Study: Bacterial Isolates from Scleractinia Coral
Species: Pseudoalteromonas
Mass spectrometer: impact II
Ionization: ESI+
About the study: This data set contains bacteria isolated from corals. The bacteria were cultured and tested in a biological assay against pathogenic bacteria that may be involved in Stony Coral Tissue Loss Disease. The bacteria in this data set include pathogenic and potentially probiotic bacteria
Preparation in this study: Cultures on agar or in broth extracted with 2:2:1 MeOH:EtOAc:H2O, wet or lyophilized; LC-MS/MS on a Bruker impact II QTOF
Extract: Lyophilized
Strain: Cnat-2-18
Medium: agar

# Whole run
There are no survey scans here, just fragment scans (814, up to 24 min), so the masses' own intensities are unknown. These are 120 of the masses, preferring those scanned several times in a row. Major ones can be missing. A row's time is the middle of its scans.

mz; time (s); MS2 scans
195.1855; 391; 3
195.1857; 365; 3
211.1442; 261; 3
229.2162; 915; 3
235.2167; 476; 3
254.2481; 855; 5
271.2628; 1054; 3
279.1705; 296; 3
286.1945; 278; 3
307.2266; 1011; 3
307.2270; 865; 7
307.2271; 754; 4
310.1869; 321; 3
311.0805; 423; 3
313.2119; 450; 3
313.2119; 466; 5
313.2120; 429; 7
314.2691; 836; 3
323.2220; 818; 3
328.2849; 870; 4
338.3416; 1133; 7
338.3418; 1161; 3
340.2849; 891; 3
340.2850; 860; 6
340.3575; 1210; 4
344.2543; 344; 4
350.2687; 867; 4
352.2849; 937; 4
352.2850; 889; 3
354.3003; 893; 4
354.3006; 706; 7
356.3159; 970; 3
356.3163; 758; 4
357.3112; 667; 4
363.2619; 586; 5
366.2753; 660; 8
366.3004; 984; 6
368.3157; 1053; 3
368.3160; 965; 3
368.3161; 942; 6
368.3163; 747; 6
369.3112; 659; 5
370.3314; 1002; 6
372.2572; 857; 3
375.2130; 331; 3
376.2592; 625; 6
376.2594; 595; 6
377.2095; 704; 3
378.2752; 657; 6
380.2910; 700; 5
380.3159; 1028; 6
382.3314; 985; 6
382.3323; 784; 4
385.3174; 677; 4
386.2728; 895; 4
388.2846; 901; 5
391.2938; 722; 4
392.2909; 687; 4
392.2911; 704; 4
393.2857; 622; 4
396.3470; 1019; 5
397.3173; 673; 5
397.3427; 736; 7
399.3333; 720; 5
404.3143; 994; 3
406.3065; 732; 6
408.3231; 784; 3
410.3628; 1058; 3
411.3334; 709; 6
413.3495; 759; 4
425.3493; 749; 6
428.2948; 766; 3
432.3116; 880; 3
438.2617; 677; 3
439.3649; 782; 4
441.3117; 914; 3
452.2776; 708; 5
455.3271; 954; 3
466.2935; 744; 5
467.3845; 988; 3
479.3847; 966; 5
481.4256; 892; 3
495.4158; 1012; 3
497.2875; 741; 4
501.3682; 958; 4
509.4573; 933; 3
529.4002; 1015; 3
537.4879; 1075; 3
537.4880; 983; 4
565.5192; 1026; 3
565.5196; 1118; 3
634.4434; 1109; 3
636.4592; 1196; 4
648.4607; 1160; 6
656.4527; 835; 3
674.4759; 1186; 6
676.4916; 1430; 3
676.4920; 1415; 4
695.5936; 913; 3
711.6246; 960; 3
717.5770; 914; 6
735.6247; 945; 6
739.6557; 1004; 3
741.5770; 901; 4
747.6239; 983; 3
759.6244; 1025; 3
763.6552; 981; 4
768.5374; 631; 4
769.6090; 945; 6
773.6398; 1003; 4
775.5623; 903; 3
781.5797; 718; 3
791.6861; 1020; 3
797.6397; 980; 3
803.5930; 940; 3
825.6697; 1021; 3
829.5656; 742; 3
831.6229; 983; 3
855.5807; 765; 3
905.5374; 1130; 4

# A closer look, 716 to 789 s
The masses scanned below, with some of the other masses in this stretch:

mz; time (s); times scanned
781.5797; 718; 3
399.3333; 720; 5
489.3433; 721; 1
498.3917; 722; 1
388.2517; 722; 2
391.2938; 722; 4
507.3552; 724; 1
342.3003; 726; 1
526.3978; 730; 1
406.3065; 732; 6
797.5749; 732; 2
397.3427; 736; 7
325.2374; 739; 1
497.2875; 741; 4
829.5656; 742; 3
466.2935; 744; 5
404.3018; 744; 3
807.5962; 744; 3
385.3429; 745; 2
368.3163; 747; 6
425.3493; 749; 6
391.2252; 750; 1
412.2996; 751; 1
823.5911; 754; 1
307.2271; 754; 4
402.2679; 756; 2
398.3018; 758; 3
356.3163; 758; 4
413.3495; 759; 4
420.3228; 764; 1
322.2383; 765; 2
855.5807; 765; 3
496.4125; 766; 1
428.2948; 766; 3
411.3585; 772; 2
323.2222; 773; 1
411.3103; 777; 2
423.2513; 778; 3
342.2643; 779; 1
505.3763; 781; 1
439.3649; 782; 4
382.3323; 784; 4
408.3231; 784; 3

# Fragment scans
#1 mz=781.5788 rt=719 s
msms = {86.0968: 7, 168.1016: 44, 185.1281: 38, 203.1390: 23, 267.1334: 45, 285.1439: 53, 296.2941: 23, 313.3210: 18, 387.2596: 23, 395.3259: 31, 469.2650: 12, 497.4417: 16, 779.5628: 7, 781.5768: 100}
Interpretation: C41H77N6O8+; most likely C41H76N6O8 as [M+H]+. No structure assigned.
Possible structures for C41H76N6O8 [M+H]+ (probability): CCCCCCCCCCCCCC(=O)NCCCCCNC(=O)CCC(=O)NCCCCCNC(=O)CCC(=O)NCCCCCNC(=O)CCC(=O)O (in silico) (0.20) | other (0.80)
Peaks: 86.0968 = C5H12N+ | 168.1016 = C9H14NO2+ | 185.1281 = C9H17N2O2+ | 203.1390 = C9H19N2O3+ | 267.1334 = C13H19N2O4+ | 285.1439 = C13H21N2O5+ | 296.2941 = C19H38NO+ | 313.3210 = C19H41N2O+ | 387.2596 = C18H35N4O5+ | 395.3259 = C23H43N2O3+ | 469.2650 = C22H37N4O7+ | 497.4417 = C28H57N4O3+ | 781.5768 = C41H77N6O8+ precursor

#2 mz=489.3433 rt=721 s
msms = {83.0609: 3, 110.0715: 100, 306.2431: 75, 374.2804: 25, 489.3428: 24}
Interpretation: C27H45N4O4+; most likely C27H44N4O4 as [M+H]+. No structure assigned. Likely class: Carboxylic acids and derivatives.
Possible structures for C27H44N4O4 [M+H]+ (probability): CCCCCCC=CCCCCCCCC(=O)NC(Cc1cnc[nH]1)C(=O)N1CCCC1C(=O)O (in silico) (0.11) | CCCC=CCC=CCCCCCCCC(=O)NC(Cc1cnc[nH]1)C(=O)NC(C(=O)O)C(C)C (in silico) (0.04) | other (0.85)
Peaks: 110.0715 = C5H8N3+ | 306.2431 = C19H32NO2+ | 374.2804 = C22H36N3O2+ | 489.3428 = C27H45N4O4+ precursor

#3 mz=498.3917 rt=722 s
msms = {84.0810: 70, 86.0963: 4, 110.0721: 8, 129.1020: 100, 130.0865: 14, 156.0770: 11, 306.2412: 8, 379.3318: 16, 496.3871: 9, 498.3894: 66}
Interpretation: Formula candidates: C27H52N3O5+, score 0.11. By mass alone: 130.0865 C6H12NO2+, 84.0810 C5H10N+. Possible markers: 84.0810 (lysine or pipecolate immonium).

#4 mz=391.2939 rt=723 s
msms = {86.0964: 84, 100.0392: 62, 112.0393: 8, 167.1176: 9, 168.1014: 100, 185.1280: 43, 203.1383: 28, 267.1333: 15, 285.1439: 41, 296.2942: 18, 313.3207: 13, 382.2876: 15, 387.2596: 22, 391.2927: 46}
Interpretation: By mass alone: 112.0393 C5H6NO2+, 100.0392 C4H6NO2+, 86.0964 C5H12N+. Possible markers: 86.0964 (leucine or isoleucine immonium).

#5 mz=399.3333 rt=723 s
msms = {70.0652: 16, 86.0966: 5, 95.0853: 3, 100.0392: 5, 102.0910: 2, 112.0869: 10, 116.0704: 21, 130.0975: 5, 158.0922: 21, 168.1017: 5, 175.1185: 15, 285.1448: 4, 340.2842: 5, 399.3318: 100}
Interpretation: C21H43N4O3+; most likely C21H42N4O3 as [M+H]+. No structure assigned. Likely class: Carboxylic acids and derivatives.
Peaks: 70.0652 = C4H8N+ | 86.0966 = C5H12N+ | 95.0853 = C7H11+ | 100.0392 = C4H6NO2+ | 102.0910 = C5H12NO+ | 112.0869 = C5H10N3+ | 116.0704 = C5H10NO2+ | 130.0975 = C5H12N3O+ | 158.0922 = C6H12N3O2+ | 168.1017 = C9H14NO2+ | 175.1185 = C6H15N4O2+ | 340.2842 = C20H38NO3+ loss of CH5N3 | 399.3318 = C21H43N4O3+ precursor

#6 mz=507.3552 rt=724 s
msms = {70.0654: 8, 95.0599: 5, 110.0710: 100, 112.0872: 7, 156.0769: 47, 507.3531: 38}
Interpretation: Ion formula C27H47N4O5+; adduct and structure open. Likely class: Carboxylic acids and derivatives.
Peaks: 70.0654 = C4H8N+ | 95.0599 = C5H7N2+ | 110.0710 = C5H8N3+ | 112.0872 = C5H10N3+ | 156.0769 = C6H10N3O2+ | 507.3531 = C27H47N4O5+ precursor

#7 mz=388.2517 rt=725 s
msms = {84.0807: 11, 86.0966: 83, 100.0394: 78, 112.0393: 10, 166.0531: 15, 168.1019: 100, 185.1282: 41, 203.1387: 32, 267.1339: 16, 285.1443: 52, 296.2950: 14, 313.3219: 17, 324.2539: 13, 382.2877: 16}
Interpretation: By mass alone: 112.0393 C5H6NO2+, 100.0394 C4H6NO2+, 86.0966 C5H12N+, 84.0807 C5H10N+. Possible markers: 86.0966 (leucine or isoleucine immonium).

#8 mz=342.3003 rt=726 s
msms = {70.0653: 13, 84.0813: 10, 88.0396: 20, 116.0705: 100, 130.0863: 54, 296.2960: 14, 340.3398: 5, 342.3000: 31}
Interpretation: Ion formula probably C20H40NO3+.
Peaks: 70.0653 = C4H8N+ | 84.0813 = C5H10N+ | 88.0396 = C3H6NO2+ | 116.0705 = C5H10NO2+ | 130.0863 = C6H12NO2+ | 296.2960 = C19H38NO+ loss of CH2O2 | 342.3000 = C20H40NO3+ precursor

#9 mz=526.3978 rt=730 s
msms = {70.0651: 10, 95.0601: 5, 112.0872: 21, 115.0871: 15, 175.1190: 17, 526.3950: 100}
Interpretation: By mass alone: 115.0871 C5H11N2O+, 95.0601 C5H7N2+, 70.0651 C4H8N+. Possible markers: 70.0651 (proline immonium).

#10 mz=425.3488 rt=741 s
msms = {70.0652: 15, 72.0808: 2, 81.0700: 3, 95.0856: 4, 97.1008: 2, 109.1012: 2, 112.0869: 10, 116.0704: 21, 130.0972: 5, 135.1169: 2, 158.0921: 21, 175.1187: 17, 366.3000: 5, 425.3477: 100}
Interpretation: C23H45N4O3+; most likely C23H44N4O3 as [M+H]+. No structure assigned. Likely class: Carboxylic acids and derivatives.
Peaks: 70.0652 = C4H8N+ | 72.0808 = C4H10N+ | 81.0700 = C6H9+ | 95.0856 = C7H11+ | 97.1008 = C7H13+ | 109.1012 = C8H13+ | 112.0869 = C5H10N3+ | 116.0704 = C5H10NO2+ | 130.0972 = C5H12N3O+ | 135.1169 = C10H15+ | 158.0921 = C6H12N3O2+ | 175.1187 = C6H15N4O2+ | 366.3000 = C22H40NO3+ loss of CH5N3 | 425.3477 = C23H45N4O3+ precursor

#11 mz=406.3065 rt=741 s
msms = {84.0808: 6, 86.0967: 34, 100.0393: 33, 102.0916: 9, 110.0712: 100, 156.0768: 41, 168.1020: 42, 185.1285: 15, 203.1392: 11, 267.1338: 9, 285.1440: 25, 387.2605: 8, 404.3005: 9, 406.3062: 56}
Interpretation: C23H40N3O3+; most likely C23H39N3O3 as [M+H]+. No structure assigned. Likely class: Carboxylic acids and derivatives.
Possible structures for C23H39N3O3 [M+H]+ (probability): CCCCCCC=CCCCCCCCCC(=O)NC(Cc1ncc[nH]1)C(=O)O (0.17) | other (0.83)
Peaks: 84.0808 = C5H10N+ | 86.0967 = C5H12N+ | 100.0393 = C4H6NO2+ | 102.0916 = C5H12NO+ | 110.0712 = C5H8N3+ | 156.0768 = C6H10N3O2+ | 168.1020 = C9H14NO2+ | 185.1285 = C9H17N2O2+ | 203.1392 = C9H19N2O3+

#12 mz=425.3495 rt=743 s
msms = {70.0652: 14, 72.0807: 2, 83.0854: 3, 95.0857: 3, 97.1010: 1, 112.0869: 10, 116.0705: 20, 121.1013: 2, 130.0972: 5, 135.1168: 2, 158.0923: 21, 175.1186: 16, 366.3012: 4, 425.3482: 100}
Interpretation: C23H45N4O3+; most likely C23H44N4O3 as [M+H]+. No structure assigned. Likely class: Carboxylic acids and derivatives.
Peaks: 70.0652 = C4H8N+ | 72.0807 = C4H10N+ | 83.0854 = C6H11+ | 95.0857 = C7H11+ | 97.1010 = C7H13+ | 112.0869 = C5H10N3+ | 116.0705 = C5H10NO2+ | 121.1013 = C9H13+ | 130.0972 = C5H12N3O+ | 135.1168 = C10H15+ | 158.0923 = C6H12N3O2+ | 175.1186 = C6H15N4O2+ | 366.3012 = C22H40NO3+ loss of CH5N3 | 425.3482 = C23H45N4O3+ precursor

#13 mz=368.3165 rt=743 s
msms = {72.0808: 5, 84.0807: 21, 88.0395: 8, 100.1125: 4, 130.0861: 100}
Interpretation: C22H42NO3+; most likely C22H41NO3 as [M+H]+. No structure assigned. Likely class: Carboxylic acids and derivatives.
Peaks: 72.0808 = C4H10N+ | 84.0807 = C5H10N+ | 88.0395 = C3H6NO2+ | 100.1125 = C6H14N+ | 130.0861 = C6H12NO2+

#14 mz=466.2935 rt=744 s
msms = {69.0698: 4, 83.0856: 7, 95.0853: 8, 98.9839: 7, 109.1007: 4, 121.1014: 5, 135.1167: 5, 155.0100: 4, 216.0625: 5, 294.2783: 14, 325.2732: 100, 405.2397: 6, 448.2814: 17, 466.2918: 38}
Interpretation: Lipid: LPE 17:1 (C22H44NO7P, [M+H]+).
Peaks: 83.0856 = C6H11+ | 95.0853 = C7H11+ | 98.9839 = H4O4P+ | 121.1014 = C9H13+ | 135.1167 = C10H15+ | 155.0100 = C3H8O5P+ | 216.0625 = C5H15NO6P+ | 294.2783 = C19H36NO+ | 325.2732 = C20H37O3+ | 405.2397 = C20H38O6P+ loss of C2H7NO | 448.2814 = C22H43NO6P+ loss of H2O | 466.2918 = C22H45NO7P+ precursor

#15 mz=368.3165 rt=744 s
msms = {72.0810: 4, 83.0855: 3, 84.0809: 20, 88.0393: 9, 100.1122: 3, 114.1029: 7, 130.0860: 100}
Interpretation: C22H42NO3+; most likely C22H41NO3 as [M+H]+. No structure assigned. Likely class: Carboxylic acids and derivatives.
Peaks: 84.0809 = C5H10N+ | 88.0393 = C3H6NO2+ | 130.0860 = C6H12NO2+

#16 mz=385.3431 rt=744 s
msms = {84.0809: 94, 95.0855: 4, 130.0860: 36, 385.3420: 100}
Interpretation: Appears at about the same time as scan 13, and the two masses fit one molecule, C22H41NO3, as [M+H]+ there and [M+NH4]+ here. That would make the ion C22H45N2O3+.
Possible structures for C22H44N2O3 [M+H]+ (probability): 2-amino-6-(hexadecanoylamino)hexanoic acid, CCCCCCCCCCCCCCCC(=O)NCCCCC(N)C(=O)O (0.18) | Lys-C16:0, CCCCCCCCCCCCCCCC(=O)NC(CCCCN)C(=O)O (0.12) | other (0.70)
Peaks: 84.0809 = C5H10N+ | 95.0855 = C7H11+ | 130.0860 = C6H12NO2+ | 385.3420 = C22H45N2O3+ precursor

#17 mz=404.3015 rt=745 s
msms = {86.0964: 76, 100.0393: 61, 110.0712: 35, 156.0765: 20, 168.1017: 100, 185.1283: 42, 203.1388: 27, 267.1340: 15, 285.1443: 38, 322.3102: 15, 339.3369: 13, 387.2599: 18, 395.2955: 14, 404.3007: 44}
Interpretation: Formula candidates: C21H42NO6+, score 0.12. By mass alone: 156.0765 C6H10N3O2+, 100.0393 C4H6NO2+, 86.0964 C5H12N+. Possible markers: 86.0964 (leucine or isoleucine immonium).

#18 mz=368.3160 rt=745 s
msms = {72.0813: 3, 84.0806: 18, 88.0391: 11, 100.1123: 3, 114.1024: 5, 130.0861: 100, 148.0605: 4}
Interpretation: C22H42NO3+; most likely C22H41NO3 as [M+H]+. No structure assigned. Likely class: Carboxylic acids and derivatives.
Peaks: 84.0806 = C5H10N+ | 88.0391 = C3H6NO2+ | 130.0861 = C6H12NO2+

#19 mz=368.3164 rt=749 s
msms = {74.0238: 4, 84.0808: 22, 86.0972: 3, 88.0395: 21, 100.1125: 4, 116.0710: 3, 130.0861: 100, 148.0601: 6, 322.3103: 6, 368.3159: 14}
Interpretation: C22H42NO3+; most likely C22H41NO3 as [M+H]+. No structure assigned. Likely class: Carboxylic acids and derivatives.
Peaks: 74.0238 = C2H4NO2+ | 84.0808 = C5H10N+ | 88.0395 = C3H6NO2+ | 100.1125 = C6H14N+ | 130.0861 = C6H12NO2+ | 322.3103 = C21H40NO+ loss of CH2O2 | 368.3159 = C22H42NO3+ precursor

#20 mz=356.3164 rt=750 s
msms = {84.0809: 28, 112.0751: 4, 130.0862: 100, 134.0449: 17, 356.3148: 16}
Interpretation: Ion formula C21H42NO3+; adduct and structure open. Likely class: Carboxylic acids and derivatives.
Possible structures for C21H41NO3 [M+H]+ (probability): CCCCCCCCCCCCC(CCO)OC(=O)C1CCCN1C (0.12) | CCC(C)NC(CC(=O)CCCCCCC(C)C)C(=O)C(C)(O)CC (0.06) | other (0.82)
Peaks: 84.0809 = C5H10N+ | 112.0751 = C6H10NO+ | 130.0862 = C6H12NO2+ | 356.3148 = C21H42NO3+ precursor

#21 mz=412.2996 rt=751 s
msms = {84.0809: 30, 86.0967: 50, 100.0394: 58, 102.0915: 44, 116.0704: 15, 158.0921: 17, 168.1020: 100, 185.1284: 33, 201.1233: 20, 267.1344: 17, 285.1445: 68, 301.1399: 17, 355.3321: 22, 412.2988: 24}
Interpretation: By mass alone: 158.0921 C6H12N3O2+, 116.0704 C5H10NO2+, 100.0394 C4H6NO2+, 86.0967 C5H12N+, 84.0809 C5H10N+. Possible markers: 86.0967 (leucine or isoleucine immonium), 84.0809 (lysine or pipecolate immonium).

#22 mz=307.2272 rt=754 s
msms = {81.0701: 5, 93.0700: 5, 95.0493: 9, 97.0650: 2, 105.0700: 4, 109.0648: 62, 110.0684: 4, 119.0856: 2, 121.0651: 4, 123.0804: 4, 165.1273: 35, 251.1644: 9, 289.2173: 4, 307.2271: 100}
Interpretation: Ion formula C19H31O3+; adduct and structure open.
Peaks: 81.0701 = C6H9+ | 93.0700 = C7H9+ | 95.0493 = C6H7O+ | 105.0700 = C8H9+ | 109.0648 = C7H9O+ | 121.0651 = C8H9O+ | 123.0804 = C8H11O+ | 165.1273 = C11H17O+ | 251.1644 = C15H23O3+ loss of C4H8 | 289.2173 = C19H29O2+ loss of H2O | 307.2271 = C19H31O3+ precursor

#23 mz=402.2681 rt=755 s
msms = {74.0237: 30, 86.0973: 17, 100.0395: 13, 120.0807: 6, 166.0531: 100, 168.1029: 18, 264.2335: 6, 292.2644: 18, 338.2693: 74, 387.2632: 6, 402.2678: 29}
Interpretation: C21H40NO4S+; most likely C21H39NO4S as [M+H]+. No structure assigned. Likely class: Carboxylic acids and derivatives.
Peaks: 74.0237 = C2H4NO2+ | 86.0973 = C5H12N+ | 100.0395 = C4H6NO2+ | 120.0807 = C8H10N+ | 166.0531 = C5H12NO3S+ | 168.1029 = C9H14NO2+ | 264.2335 = C17H30NO+ | 292.2644 = C19H34NO+ | 338.2693 = C20H36NO3+ loss of CH4OS | 402.2678 = C21H40NO4S+ precursor

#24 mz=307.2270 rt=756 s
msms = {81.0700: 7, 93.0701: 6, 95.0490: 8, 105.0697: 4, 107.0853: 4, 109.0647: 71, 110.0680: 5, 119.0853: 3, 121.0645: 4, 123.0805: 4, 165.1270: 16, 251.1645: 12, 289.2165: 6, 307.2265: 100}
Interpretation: Ion formula C19H31O3+; adduct and structure open.
Peaks: 81.0700 = C6H9+ | 93.0701 = C7H9+ | 95.0490 = C6H7O+ | 105.0697 = C8H9+ | 107.0853 = C8H11+ | 109.0647 = C7H9O+ | 119.0853 = C9H11+ | 121.0645 = C8H9O+ | 123.0805 = C8H11O+ | 165.1270 = C11H17O+ | 251.1645 = C15H23O3+ loss of C4H8 | 289.2165 = C19H29O2+ loss of H2O | 307.2265 = C19H31O3+ precursor

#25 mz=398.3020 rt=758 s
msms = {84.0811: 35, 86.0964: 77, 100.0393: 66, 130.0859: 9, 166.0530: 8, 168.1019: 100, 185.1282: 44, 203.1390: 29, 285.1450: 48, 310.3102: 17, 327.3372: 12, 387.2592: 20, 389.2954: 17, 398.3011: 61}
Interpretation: Formula candidates: C21H40N3O4+, score 0.51. Top candidate: [M+H]+ of C21H39N3O4. Under C21H40N3O4+: assigned ions: 310.3102 C20H40NO+, 203.1390 C9H19N2O3+, 185.1282 C9H17N2O2+, 168.1019 C9H14NO2+, 130.0859 C6H12NO2+, 100.0393 C4H6NO2+, 86.0964 C5H12N+, 84.0811 C5H10N+.

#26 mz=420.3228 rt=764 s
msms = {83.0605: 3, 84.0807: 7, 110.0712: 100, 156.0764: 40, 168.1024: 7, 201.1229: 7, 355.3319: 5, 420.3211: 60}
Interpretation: Tentatively the lipid FA 18:1 amide of histidine (C24H41N3O3, [M+H]+).
Peaks: 84.0807 = C5H10N+ | 110.0712 = C5H8N3+ | 156.0764 = C6H10N3O2+ | 168.1024 = C9H14NO2+ | 201.1229 = C9H17N2O3+ | 420.3211 = C24H42N3O3+ precursor

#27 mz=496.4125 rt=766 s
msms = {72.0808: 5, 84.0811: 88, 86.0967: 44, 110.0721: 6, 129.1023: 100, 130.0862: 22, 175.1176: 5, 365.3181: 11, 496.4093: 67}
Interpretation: Ion formula probably C28H54N3O4+. Likely class: Carboxylic acids and derivatives.
Peaks: 72.0808 = C4H10N+ | 84.0811 = C5H10N+ | 86.0967 = C5H12N+ | 110.0721 = C5H8N3+ | 129.1023 = C6H13N2O+ | 130.0862 = C6H12NO2+ | 496.4093 = C28H54N3O4+ precursor

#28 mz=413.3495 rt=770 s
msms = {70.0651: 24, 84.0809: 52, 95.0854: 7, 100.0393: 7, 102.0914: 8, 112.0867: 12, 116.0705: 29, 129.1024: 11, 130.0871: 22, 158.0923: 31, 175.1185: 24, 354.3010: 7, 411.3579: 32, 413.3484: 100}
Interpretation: [M+H]+ of C22H44N4O3; probably C16:0 N-Acyl Arginine, CCCCCCCCCCCCCCCC(=O)NC(CCCN=C(N)N)C(=O)O or a near isomer. Likely class: Carboxylic acids and derivatives.
Possible structures for C22H44N4O3 [M+H]+ (probability): C16:0 N-Acyl Arginine, CCCCCCCCCCCCCCCC(=O)NC(CCCN=C(N)N)C(=O)O (0.19) | CCCCCCCCCCCCCCCC(=O)N(CCCC(N)C(=O)O)C(=N)N (0.12) | other (0.69)
Peaks: 70.0651 = C4H8N+ | 84.0809 = C5H10N+ | 95.0854 = C7H11+ | 100.0393 = C4H6NO2+ | 102.0914 = C5H12NO+ | 112.0867 = C5H10N3+ | 116.0705 = C5H10NO2+ | 129.1024 = C6H13N2O+ | 130.0871 = C6H12NO2+ | 158.0923 = C6H12N3O2+ | 175.1185 = C6H15N4O2+ | 354.3010 = C21H40NO3+ loss of CH5N3 | 413.3484 = C22H45N4O3+ precursor

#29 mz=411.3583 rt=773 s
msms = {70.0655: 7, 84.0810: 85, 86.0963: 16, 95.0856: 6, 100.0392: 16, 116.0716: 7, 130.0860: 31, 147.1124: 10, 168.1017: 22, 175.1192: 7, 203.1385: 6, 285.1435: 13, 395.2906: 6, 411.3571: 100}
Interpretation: Tentatively the lipid FA 18:1 amide of lysine (C24H46N2O3, [M+H]+).
Peaks: 70.0655 = C4H8N+ | 84.0810 = C5H10N+ | 86.0963 = C5H12N+ | 95.0856 = C7H11+ | 100.0392 = C4H6NO2+ | 116.0716 = C5H10NO2+ | 130.0860 = C6H12NO2+ | 147.1124 = C6H15N2O2+ | 168.1017 = C9H14NO2+ | 203.1385 = C9H19N2O3+ | 411.3571 = C24H47N2O3+ precursor

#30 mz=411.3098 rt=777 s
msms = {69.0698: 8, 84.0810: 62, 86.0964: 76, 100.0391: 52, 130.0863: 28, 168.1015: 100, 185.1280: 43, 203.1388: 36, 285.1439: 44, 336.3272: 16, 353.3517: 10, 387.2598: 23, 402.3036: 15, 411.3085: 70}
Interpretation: By mass alone: 100.0391 C4H6NO2+, 86.0964 C5H12N+, 84.0810 C5H10N+, 69.0698 C5H9+. Possible markers: 86.0964 (leucine or isoleucine immonium), 84.0810 (lysine or pipecolate immonium).

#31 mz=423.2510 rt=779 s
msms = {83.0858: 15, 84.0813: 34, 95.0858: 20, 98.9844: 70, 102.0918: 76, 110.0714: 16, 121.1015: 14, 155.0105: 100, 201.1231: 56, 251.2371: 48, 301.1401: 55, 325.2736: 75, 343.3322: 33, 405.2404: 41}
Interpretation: Precursor loses H2O to 405.2404, H3PO4 to 325.2736. By mass alone: 121.1015 C9H13+, 102.0918 C5H12NO+, 95.0858 C7H11+, 84.0813 C5H10N+, 83.0858 C6H11+. Possible markers: 84.0813 (lysine or pipecolate immonium).

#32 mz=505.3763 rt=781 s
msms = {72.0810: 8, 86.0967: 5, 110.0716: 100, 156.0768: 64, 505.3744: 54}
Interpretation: Ion formula probably C28H49N4O4+.
Possible structures for C28H48N4O4 [M+H]+ (probability): CCCCCCC=CCCCCCCCCC(=O)NC(C(=O)NC(Cc1cnc[nH]1)C(=O)O)C(C)C (in silico) (0.11) | other (0.89)
Peaks: 72.0810 = C4H10N+ | 86.0967 = C5H12N+ | 110.0716 = C5H8N3+ | 156.0768 = C6H10N3O2+ | 505.3744 = C28H49N4O4+ precursor

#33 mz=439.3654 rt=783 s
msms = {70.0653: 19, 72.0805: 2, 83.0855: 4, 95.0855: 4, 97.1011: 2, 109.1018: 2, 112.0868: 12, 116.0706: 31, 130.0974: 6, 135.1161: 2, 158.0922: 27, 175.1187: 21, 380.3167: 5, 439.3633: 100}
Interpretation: Tentatively the lipid FA 18:1 amide of arginine (C24H46N4O3, [M+H]+).
Peaks: 70.0653 = C4H8N+ | 72.0805 = C4H10N+ | 83.0855 = C6H11+ | 95.0855 = C7H11+ | 97.1011 = C7H13+ | 109.1018 = C8H13+ | 112.0868 = C5H10N3+ | 116.0706 = C5H10NO2+ | 130.0974 = C5H12N3O+ | 135.1161 = C10H15+ | 158.0922 = C6H12N3O2+ | 175.1187 = C6H15N4O2+ | 380.3167 = C23H42NO3+ loss of CH5N3 | 439.3633 = C24H47N4O3+ precursor

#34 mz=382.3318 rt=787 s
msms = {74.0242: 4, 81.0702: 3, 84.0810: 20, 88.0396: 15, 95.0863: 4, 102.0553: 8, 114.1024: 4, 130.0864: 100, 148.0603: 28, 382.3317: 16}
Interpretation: Ion formula probably C23H44NO3+. Likely class: Carboxylic acids and derivatives.
Peaks: 84.0810 = C5H10N+ | 88.0396 = C3H6NO2+ | 102.0553 = C4H8NO2+ | 130.0864 = C6H12NO2+ | 382.3317 = C23H44NO3+ precursor

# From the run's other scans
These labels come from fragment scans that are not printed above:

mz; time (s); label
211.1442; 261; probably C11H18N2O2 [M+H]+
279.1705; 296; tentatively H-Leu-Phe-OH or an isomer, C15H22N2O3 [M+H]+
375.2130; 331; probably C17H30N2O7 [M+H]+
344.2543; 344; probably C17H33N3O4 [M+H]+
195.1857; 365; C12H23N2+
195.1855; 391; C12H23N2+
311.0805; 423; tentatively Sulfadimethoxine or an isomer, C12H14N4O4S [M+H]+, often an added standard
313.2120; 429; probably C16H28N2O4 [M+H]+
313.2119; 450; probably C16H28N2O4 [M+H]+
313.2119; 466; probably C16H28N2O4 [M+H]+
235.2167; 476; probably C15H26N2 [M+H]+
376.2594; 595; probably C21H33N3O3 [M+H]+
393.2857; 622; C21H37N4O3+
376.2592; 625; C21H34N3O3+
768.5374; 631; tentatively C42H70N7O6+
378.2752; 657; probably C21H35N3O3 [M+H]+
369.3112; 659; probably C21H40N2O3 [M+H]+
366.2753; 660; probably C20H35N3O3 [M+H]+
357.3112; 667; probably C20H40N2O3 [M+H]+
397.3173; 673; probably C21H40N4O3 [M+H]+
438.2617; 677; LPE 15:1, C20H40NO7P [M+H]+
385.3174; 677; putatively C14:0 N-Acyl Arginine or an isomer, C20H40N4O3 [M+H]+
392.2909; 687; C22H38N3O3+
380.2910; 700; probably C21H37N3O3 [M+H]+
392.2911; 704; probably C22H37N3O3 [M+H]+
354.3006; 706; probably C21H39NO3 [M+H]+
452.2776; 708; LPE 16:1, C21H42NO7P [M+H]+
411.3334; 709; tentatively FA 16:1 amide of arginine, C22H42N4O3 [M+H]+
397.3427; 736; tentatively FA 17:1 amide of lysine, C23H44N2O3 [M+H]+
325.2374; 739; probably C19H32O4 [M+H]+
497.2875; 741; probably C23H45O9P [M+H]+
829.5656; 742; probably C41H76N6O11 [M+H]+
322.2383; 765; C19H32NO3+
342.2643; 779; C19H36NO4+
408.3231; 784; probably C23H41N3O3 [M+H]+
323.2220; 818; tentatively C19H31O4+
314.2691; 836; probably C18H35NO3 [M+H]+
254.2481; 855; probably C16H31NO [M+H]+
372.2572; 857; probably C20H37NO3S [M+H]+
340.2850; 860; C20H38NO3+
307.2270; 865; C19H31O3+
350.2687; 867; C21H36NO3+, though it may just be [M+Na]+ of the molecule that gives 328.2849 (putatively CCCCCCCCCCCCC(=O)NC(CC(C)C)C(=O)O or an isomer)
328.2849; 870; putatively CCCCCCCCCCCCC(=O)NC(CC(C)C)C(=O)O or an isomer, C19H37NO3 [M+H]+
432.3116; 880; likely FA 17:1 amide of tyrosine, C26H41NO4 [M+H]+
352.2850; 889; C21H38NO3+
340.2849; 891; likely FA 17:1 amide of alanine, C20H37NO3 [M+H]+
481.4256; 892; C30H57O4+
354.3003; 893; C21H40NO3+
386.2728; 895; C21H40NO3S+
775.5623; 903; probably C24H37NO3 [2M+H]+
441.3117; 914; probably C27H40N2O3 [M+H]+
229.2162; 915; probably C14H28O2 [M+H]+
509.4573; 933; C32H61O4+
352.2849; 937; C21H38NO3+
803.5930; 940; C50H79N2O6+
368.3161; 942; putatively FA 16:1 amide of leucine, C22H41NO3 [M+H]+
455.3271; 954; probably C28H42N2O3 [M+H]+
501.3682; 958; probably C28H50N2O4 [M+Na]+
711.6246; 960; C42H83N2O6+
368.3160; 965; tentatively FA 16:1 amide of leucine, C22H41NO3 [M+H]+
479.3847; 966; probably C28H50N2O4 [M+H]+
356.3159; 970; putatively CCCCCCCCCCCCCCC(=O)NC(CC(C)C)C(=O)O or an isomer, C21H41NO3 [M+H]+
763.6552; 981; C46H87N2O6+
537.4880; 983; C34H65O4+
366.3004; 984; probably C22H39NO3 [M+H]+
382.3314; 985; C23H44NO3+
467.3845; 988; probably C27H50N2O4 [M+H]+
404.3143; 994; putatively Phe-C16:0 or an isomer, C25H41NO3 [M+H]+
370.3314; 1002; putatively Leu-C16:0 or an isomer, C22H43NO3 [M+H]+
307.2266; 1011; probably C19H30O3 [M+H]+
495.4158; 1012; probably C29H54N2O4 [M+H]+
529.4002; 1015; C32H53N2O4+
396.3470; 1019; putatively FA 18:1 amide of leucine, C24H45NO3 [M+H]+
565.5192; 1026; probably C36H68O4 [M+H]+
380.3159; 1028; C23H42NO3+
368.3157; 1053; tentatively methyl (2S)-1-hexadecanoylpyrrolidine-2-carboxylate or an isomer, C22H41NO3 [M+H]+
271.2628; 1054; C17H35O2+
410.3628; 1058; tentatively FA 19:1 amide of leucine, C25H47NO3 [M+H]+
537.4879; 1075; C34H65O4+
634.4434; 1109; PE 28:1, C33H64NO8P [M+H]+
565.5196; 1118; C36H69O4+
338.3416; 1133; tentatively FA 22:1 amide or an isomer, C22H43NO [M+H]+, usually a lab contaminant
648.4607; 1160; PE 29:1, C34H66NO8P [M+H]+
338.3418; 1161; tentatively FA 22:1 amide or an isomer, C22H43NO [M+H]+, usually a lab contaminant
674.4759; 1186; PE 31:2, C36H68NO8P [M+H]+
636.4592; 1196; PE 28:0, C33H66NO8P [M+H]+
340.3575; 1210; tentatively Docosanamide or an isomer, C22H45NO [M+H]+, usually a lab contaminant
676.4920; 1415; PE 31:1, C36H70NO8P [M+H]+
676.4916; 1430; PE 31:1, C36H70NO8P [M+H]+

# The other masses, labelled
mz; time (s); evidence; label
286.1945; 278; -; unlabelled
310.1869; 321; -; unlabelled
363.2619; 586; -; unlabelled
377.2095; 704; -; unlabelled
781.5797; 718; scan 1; probably C41H76N6O8 [M+H]+
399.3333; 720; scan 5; probably C21H42N4O3 [M+H]+
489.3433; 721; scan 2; probably C27H44N4O4 [M+H]+
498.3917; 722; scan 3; unlabelled
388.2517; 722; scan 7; unlabelled
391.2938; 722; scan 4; unlabelled
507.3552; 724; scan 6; C27H47N4O5+
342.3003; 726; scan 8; tentatively C20H40NO3+
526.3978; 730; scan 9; unlabelled
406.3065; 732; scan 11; probably C23H39N3O3 [M+H]+
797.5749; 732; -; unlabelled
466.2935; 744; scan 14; LPE 17:1, C22H44NO7P [M+H]+
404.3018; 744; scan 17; unlabelled
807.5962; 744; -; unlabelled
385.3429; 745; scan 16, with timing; probably [M+NH4]+ of the molecule that gives 368.3163 (C22H41NO3)
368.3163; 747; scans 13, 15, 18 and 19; probably C22H41NO3 [M+H]+
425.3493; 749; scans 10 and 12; probably C23H44N4O3 [M+H]+
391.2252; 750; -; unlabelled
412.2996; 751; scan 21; unlabelled
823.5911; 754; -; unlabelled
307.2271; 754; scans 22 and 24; C19H31O3+
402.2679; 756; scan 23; probably C21H39NO4S [M+H]+
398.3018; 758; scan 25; unlabelled
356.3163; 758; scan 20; C21H42NO3+
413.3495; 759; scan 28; likely C16:0 N-Acyl Arginine or an isomer, C22H44N4O3 [M+H]+
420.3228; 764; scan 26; tentatively FA 18:1 amide of histidine, C24H41N3O3 [M+H]+
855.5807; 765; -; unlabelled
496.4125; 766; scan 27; tentatively C28H54N3O4+
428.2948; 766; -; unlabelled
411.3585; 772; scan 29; tentatively FA 18:1 amide of lysine, C24H46N2O3 [M+H]+
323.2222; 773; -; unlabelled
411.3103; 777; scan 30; unlabelled
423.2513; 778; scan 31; unlabelled
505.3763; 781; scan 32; tentatively C28H49N4O4+
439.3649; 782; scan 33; tentatively FA 18:1 amide of arginine, C24H46N4O3 [M+H]+
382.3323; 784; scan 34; tentatively C23H44NO3+
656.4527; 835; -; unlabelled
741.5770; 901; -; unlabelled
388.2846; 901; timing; probably [M+H]+ of the molecule that gives 775.5623 (C24H37NO3)
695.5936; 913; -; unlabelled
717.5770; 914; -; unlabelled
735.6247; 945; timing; probably [2M+H]+ of the molecule that gives 368.3161 (putatively FA 16:1 amide of leucine)
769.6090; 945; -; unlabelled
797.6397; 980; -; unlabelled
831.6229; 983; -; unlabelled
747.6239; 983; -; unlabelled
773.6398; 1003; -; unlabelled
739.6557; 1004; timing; probably [2M+H]+ of the molecule that gives 370.3314 (putatively Leu-C16:0 or an isomer)
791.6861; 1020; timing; probably [2M+H]+ of the molecule that gives 396.3470 (putatively FA 18:1 amide of leucine)
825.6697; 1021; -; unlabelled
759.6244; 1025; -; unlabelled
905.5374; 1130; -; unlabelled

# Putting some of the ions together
- At 747 s, 2 masses probably come from one molecule, C22H41NO3: 368.3163 [M+H]+ and 385.3429 [M+NH4]+.
- At 903 s, 2 masses probably come from one molecule, C24H37NO3: 775.5623 [2M+H]+ and 388.2846 [M+H]+.
- At 942 s, 2 masses probably come from one molecule, putatively FA 16:1 amide of leucine (C22H41NO3): 368.3161 [M+H]+ and 735.6247 [2M+H]+.
- At 1002 s, 2 masses probably come from one molecule, putatively Leu-C16:0 or an isomer (C22H43NO3): 370.3314 [M+H]+ and 739.6557 [2M+H]+.
- At 1019 s, 2 masses probably come from one molecule, putatively FA 18:1 amide of leucine (C24H45NO3): 396.3470 [M+H]+ and 791.6861 [2M+H]+.